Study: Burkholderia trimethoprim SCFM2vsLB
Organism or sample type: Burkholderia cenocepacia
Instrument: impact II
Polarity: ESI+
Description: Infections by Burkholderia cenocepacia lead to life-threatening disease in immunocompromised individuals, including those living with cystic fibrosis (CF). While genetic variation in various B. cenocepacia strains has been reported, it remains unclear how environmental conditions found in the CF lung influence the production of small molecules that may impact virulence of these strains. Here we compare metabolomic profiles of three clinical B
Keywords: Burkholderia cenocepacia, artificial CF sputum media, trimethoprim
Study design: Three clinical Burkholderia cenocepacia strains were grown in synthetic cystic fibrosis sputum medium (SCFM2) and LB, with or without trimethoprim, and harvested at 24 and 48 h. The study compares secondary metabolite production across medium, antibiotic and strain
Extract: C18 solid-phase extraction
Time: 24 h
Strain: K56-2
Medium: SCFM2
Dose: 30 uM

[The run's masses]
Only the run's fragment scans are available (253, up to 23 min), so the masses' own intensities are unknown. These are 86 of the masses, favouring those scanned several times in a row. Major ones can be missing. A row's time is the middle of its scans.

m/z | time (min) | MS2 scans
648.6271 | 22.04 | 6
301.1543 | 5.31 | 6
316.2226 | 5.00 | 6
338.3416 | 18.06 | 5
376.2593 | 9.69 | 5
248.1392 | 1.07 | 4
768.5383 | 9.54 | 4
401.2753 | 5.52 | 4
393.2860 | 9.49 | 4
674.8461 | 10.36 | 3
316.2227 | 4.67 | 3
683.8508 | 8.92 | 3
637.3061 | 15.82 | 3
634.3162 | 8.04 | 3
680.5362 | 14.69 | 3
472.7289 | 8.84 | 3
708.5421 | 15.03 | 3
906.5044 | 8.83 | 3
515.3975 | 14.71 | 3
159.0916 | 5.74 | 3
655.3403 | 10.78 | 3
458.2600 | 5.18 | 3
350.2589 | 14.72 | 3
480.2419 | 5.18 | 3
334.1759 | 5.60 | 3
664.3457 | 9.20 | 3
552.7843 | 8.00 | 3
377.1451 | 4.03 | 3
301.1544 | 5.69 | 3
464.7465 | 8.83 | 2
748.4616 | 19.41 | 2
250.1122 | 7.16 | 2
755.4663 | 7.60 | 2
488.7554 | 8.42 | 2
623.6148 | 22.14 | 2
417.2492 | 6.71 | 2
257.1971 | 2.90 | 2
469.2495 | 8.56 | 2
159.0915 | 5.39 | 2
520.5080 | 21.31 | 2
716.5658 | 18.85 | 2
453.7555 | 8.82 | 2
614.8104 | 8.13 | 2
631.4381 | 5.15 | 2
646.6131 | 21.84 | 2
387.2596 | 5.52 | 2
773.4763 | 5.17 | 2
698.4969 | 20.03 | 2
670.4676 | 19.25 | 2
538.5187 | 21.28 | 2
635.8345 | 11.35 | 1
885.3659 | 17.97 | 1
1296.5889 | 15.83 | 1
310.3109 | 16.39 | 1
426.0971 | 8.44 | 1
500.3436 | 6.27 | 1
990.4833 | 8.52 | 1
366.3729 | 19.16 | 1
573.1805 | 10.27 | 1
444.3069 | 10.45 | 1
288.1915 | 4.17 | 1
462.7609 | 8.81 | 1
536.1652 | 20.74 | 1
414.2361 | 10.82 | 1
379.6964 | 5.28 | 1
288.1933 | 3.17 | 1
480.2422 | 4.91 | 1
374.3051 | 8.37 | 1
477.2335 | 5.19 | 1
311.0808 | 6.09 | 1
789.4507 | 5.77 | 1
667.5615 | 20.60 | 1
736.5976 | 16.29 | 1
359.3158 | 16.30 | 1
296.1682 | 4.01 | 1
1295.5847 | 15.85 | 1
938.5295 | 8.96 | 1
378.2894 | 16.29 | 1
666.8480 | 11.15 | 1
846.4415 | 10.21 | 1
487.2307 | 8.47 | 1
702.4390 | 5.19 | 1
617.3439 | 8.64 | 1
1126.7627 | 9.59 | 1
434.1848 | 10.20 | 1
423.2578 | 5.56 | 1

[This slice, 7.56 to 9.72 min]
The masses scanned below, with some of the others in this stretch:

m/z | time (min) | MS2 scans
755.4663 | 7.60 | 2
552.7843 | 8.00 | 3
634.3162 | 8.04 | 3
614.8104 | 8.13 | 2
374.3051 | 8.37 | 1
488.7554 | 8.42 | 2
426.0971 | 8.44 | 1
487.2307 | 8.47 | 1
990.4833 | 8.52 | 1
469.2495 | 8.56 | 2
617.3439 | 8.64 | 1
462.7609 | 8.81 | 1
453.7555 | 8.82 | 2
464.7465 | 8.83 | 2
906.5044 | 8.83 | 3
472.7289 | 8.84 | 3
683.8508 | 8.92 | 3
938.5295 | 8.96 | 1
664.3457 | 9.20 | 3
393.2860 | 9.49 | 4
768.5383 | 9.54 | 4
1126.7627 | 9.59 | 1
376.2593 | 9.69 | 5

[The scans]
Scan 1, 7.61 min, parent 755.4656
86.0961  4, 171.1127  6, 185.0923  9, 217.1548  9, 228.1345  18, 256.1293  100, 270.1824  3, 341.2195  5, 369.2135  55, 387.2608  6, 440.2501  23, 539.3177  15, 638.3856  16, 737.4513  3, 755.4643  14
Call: Ranked ion formulas (unconfirmed): C39H67N2O12+ 0.19.

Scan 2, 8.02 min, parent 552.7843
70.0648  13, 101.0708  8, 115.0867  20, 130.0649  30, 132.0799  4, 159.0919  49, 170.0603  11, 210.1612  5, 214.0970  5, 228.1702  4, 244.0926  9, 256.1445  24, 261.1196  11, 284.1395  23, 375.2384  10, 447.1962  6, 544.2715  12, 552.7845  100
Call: Small ions: 115.0867 C5H11N2O+, 101.0708 C4H9N2O+, 70.0648 C4H8N+. Often a marker: 70.0648 (proline immonium); isomers are possible.

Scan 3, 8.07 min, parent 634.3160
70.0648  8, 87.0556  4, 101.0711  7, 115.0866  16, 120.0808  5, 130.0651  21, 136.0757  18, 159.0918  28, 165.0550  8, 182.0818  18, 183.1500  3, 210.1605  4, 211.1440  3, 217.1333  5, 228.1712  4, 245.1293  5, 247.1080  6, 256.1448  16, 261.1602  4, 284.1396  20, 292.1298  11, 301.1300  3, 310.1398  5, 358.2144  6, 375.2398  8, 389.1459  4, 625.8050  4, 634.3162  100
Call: Small ions: 115.0866 C5H11N2O+, 101.0711 C4H9N2O+, 87.0556 C3H7N2O+, 70.0648 C4H8N+. Often a marker: 70.0648 (proline immonium); isomers are possible.

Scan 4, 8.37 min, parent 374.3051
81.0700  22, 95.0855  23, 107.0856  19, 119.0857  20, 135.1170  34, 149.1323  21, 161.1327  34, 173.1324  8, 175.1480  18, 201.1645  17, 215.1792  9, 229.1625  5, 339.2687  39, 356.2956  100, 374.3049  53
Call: The ion is C24H40NO2+. Confidence 0.98. Likely class: Steroids and steroid derivatives.
Peak assignments:
- 374.3049: C24H40NO2+ (precursor)
- 356.2956: C24H38NO+
- 339.2687: C24H35O+
- 215.1792: C16H23+
- 201.1645: C15H21+
- 175.1480: C13H19+
- 173.1324: C13H17+
- 161.1327: C12H17+
- 149.1323: C11H17+
- 135.1170: C10H15+
- 119.0857: C9H11+
- 107.0856: C8H11+
- 95.0855: C7H11+
- 81.0700: C6H9+

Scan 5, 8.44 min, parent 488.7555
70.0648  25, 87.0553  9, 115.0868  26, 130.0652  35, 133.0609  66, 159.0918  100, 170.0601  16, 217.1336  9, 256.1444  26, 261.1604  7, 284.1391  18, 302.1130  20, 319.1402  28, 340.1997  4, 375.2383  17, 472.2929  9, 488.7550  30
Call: Small ions: 115.0868 C5H11N2O+, 87.0553 C3H7N2O+, 70.0648 C4H8N+. Often a marker: 70.0648 (proline immonium); isomers are possible.

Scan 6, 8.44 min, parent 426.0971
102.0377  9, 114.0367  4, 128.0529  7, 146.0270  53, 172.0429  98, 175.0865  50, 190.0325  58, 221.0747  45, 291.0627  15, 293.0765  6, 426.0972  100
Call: Ion C18H24N3O3S3+, likely [M+H]+ of C18H23N3O3S3; structure open. Confidence 0.78.
Candidates for C18H23N3O3S3 [M+H]+, with the chance of each:
- CN1C(C(=O)O)CSC1C1CSC(C2CSC(c3ccccc3O)=N2)N1C (in silico) 0.15
- something else 0.85
Peak assignments:
- 426.0972: C18H24N3O3S3+ (precursor)
- 221.0747: C11H13N2OS+
- 190.0325: C10H8NOS+
- 175.0865: C10H11N2O+
- 172.0429: C7H10NO2S+
- 146.0270: C5H8NO2S+
- 128.0529: C6H10NS+
- 114.0367: C5H8NS+
- 102.0377: C4H8NS+

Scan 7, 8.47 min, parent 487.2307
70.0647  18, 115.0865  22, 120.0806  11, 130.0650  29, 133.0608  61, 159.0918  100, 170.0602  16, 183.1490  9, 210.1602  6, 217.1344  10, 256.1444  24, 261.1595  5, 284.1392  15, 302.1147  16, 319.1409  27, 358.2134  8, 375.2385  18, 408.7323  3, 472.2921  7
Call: Ion C23H31N6O6+, likely [M+H]+ of C23H30N6O6; structure open. Confidence 0.94. Likely class: Polypeptides.
Peak assignments:
- 375.2385: C20H31N4O3+
- 358.2134: C20H28N3O3+
- 284.1392: C16H18N3O2+
- 261.1595: C15H21N2O2+
- 256.1444: C15H18N3O+
- 217.1344: C13H17N2O+
- 210.1602: C11H20N3O+
- 183.1490: C10H19N2O+
- 170.0602: C11H8NO+
- 159.0918: C10H11N2+
- 133.0608: C4H9N2O3+
- 130.0650: C9H8N+
- 120.0806: C8H10N+
- 115.0865: C5H11N2O+
- 70.0647: C4H8N+

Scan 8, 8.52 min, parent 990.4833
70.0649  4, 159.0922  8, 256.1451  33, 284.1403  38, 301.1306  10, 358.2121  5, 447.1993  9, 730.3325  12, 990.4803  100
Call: Comes out with scan 7, and the two masses fit one molecule, C23H30N6O6, as [M+H]+ there and [2M+NH4]+ here. From this scan alone: Ion C51H64N11O10+, likely [M+H]+ of C51H63N11O10; structure open. Confidence 0.94. Likely class: Polypeptides.
Peak assignments:
- 990.4803: C51H64N11O10+ (precursor)
- 159.0922: C10H11N2+
- 70.0649: C4H8N+

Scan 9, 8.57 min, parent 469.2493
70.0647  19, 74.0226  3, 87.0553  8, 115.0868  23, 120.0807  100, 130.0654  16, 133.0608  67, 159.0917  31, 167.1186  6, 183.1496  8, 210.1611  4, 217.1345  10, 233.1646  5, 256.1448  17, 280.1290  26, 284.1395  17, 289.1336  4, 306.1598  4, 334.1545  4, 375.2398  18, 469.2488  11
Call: Small ions: 115.0868 C5H11N2O+, 87.0553 C3H7N2O+, 70.0647 C4H8N+. Often a marker: 70.0647 (proline immonium); isomers are possible.

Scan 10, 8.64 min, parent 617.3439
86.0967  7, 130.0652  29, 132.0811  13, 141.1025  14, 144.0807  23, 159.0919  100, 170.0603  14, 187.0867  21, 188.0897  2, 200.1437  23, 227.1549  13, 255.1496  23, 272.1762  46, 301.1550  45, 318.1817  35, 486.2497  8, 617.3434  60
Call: Ion C34H45N6O5+, likely [M+H]+ of C34H44N6O5; structure open. Confidence 1.00. Likely class: Polypeptides.
Peak assignments:
- 617.3434: C34H45N6O5+ (precursor)
- 318.1817: C17H24N3O3+
- 301.1550: C17H21N2O3+
- 272.1762: C16H22N3O+
- 255.1496: C16H19N2O+
- 227.1549: C15H19N2+
- 200.1437: C14H18N+
- 187.0867: C11H11N2O+
- 170.0603: C11H8NO+
- 159.0919: C10H11N2+
- 144.0807: C10H10N+
- 141.1025: C7H13N2O+
- 132.0811: C9H10N+
- 130.0652: C9H8N+
- 86.0967: C5H12N+

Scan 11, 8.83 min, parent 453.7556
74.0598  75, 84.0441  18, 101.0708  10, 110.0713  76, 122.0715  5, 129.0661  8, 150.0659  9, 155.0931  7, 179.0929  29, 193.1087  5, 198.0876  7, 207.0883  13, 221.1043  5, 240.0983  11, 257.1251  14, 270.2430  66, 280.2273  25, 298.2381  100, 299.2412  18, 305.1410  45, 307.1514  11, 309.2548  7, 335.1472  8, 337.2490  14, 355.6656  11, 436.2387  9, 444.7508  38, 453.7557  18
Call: Small ions: 101.0708 C4H9N2O+, 74.0598 C3H8NO+.

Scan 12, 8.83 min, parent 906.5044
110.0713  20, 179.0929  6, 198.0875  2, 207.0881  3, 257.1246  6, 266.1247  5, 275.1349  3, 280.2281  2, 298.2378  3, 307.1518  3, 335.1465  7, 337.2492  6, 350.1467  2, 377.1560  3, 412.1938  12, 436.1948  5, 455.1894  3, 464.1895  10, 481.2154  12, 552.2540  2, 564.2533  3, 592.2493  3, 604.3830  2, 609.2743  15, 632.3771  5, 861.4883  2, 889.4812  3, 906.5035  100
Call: Tentatively CC(C)CCCCCCCCCC(=O)NC(C(=O)NCC(=O)NC(C)C(=O)NC1COC(=O)C(CCC(N)=O)NC(=O)C(CCC(N)=O)NC(=O)C(Cc2cnc[nH]2)NC1=O)C(C)O or a related isomer (C41H67N11O12, [M+H]+). Confidence 0.51. Likely class: Peptidomimetics.
Peak assignments:
- 906.5035: C41H68N11O12+ (precursor)
- 889.4812: C41H65N10O12+
- 861.4883: C40H65N10O11+
- 198.0875: C8H12N3O3+
- 110.0713: C5H8N3+

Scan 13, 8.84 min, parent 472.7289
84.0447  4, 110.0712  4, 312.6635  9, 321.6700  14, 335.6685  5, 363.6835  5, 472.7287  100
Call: Reads as inorganic or metal-containing ion. Confidence 0.80.

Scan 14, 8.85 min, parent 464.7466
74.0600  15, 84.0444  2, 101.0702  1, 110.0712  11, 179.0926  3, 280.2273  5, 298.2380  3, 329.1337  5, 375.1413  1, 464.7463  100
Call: Small ions: 101.0702 C4H9N2O+, 74.0600 C3H8NO+.

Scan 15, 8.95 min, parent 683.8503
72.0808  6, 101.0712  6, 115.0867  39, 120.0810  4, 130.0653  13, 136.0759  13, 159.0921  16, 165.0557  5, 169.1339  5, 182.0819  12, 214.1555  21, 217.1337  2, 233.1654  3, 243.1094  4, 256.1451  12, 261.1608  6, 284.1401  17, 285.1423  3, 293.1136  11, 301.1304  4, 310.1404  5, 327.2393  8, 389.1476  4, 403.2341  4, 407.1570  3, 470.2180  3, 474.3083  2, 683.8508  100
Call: Small ions: 115.0867 C5H11N2O+, 101.0712 C4H9N2O+, 72.0808 C4H10N+.

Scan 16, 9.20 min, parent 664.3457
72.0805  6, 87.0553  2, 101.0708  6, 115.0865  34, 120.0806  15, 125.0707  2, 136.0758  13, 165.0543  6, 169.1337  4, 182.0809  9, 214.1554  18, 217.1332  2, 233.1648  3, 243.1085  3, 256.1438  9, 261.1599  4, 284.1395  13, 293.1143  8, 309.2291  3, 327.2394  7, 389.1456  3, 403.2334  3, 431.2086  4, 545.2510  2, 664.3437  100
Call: Small ions: 115.0865 C5H11N2O+, 101.0708 C4H9N2O+, 87.0553 C3H7N2O+, 72.0805 C4H10N+.

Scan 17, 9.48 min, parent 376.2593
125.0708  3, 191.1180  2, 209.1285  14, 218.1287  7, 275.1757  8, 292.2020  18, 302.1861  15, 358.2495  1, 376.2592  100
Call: Tentatively CC(C)(C)C(=O)Nc1cc(NC(=O)C(C)(C)C)cc(NC(=O)C(C)(C)C)c1 (C21H33N3O3, [M+H]+). Confidence 0.69. Likely class: Benzene and substituted derivatives.
Candidates for C21H33N3O3 [M+H]+, with the chance of each:
- CC(C)(C)C(=O)Nc1cc(NC(=O)C(C)(C)C)cc(NC(=O)C(C)(C)C)c1 0.69
- something else 0.31
Peak assignments:
- 376.2592: C21H34N3O3+ (precursor)
- 302.1861: C17H24N3O2+
- 292.2020: C16H26N3O2+
- 275.1757: C16H23N2O2+
- 218.1287: C12H16N3O+
- 209.1285: C11H17N2O2+
- 191.1180: C11H15N2O+
- 125.0708: C6H9N2O+

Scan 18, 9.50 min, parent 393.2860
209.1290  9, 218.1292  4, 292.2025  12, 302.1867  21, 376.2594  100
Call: Tentatively CC(C)(C)C(=O)Nc1cc(NC(=O)C(C)(C)C)cc(NC(=O)C(C)(C)C)c1 (C21H33N3O3, [M+NH4]+). Confidence 0.65. Likely class: Benzene and substituted derivatives.
Candidates for C21H33N3O3 [M+NH4]+, with the chance of each:
- CC(C)(C)C(=O)Nc1cc(NC(=O)C(C)(C)C)cc(NC(=O)C(C)(C)C)c1 0.65
- N-[3,5-bis(2-methylbutanoylamino)phenyl]-2-methylbutanamide, CCC(C)C(=O)Nc1cc(NC(=O)C(C)CC)cc(NC(=O)C(C)CC)c1 0.05
- something else 0.30
Peak assignments:
- 376.2594: C21H34N3O3+
- 292.2025: C16H26N3O2+
- 209.1290: C11H17N2O2+

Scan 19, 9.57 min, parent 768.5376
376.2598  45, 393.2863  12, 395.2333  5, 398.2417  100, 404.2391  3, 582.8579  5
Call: Appears at about the same time as scan 18, and the two masses fit one molecule, C21H33N3O3, as [M+NH4]+ there and [2M+NH4]+ here. The ion is then C42H70N7O6+.

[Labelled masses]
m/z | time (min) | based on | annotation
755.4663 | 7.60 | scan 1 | unassigned
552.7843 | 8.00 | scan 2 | unassigned
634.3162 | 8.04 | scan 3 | unassigned
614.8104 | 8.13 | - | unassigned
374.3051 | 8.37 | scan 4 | C24H40NO2+
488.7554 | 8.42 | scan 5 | unassigned
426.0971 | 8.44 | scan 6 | probably C18H23N3O3S3 [M+H]+
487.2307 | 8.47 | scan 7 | probably C23H30N6O6 [M+H]+
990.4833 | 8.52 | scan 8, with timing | probably C51H63N11O10 [M+H]+, though it may just be [2M+NH4]+ of the molecule that gives 487.2307 (C23H30N6O6)
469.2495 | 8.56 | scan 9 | unassigned
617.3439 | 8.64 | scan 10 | probably C34H44N6O5 [M+H]+
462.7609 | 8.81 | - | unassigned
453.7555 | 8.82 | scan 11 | unassigned
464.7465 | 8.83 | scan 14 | unassigned
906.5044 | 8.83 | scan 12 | tentatively CC(C)CCCCCCCCCC(=O)NC(C(=O)NCC(=O)NC(C)C(=O)NC1COC(=O)C(CCC(N)=O)NC(=O)C(CCC(N)=O)NC(=O)C(Cc2cnc[nH]2)NC1=O)C(C)O or an isomer, C41H67N11O12 [M+H]+
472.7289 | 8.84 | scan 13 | probably an inorganic or metal-containing ion
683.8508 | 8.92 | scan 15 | unassigned
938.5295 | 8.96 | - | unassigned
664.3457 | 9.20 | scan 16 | unassigned
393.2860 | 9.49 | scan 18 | tentatively CC(C)(C)C(=O)Nc1cc(NC(=O)C(C)(C)C)cc(NC(=O)C(C)(C)C)c1, C21H33N3O3 [M+NH4]+, usually a lab contaminant
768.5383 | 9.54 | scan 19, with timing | probably [2M+NH4]+ of the molecule that gives 393.2860 (C21H33N3O3), usually a lab contaminant
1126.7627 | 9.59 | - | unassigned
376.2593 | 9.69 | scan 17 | tentatively CC(C)(C)C(=O)Nc1cc(NC(=O)C(C)(C)C)cc(NC(=O)C(C)(C)C)c1, C21H33N3O3 [M+H]+, usually a lab contaminant

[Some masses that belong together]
- At 9.49 min, 2 masses probably come from one molecule, tentatively CC(C)(C)C(=O)Nc1cc(NC(=O)C(C)(C)C)cc(NC(=O)C(C)(C)C)c1 (C21H33N3O3), usually a lab contaminant: 393.2860 [M+NH4]+ and 768.5383 [2M+NH4]+.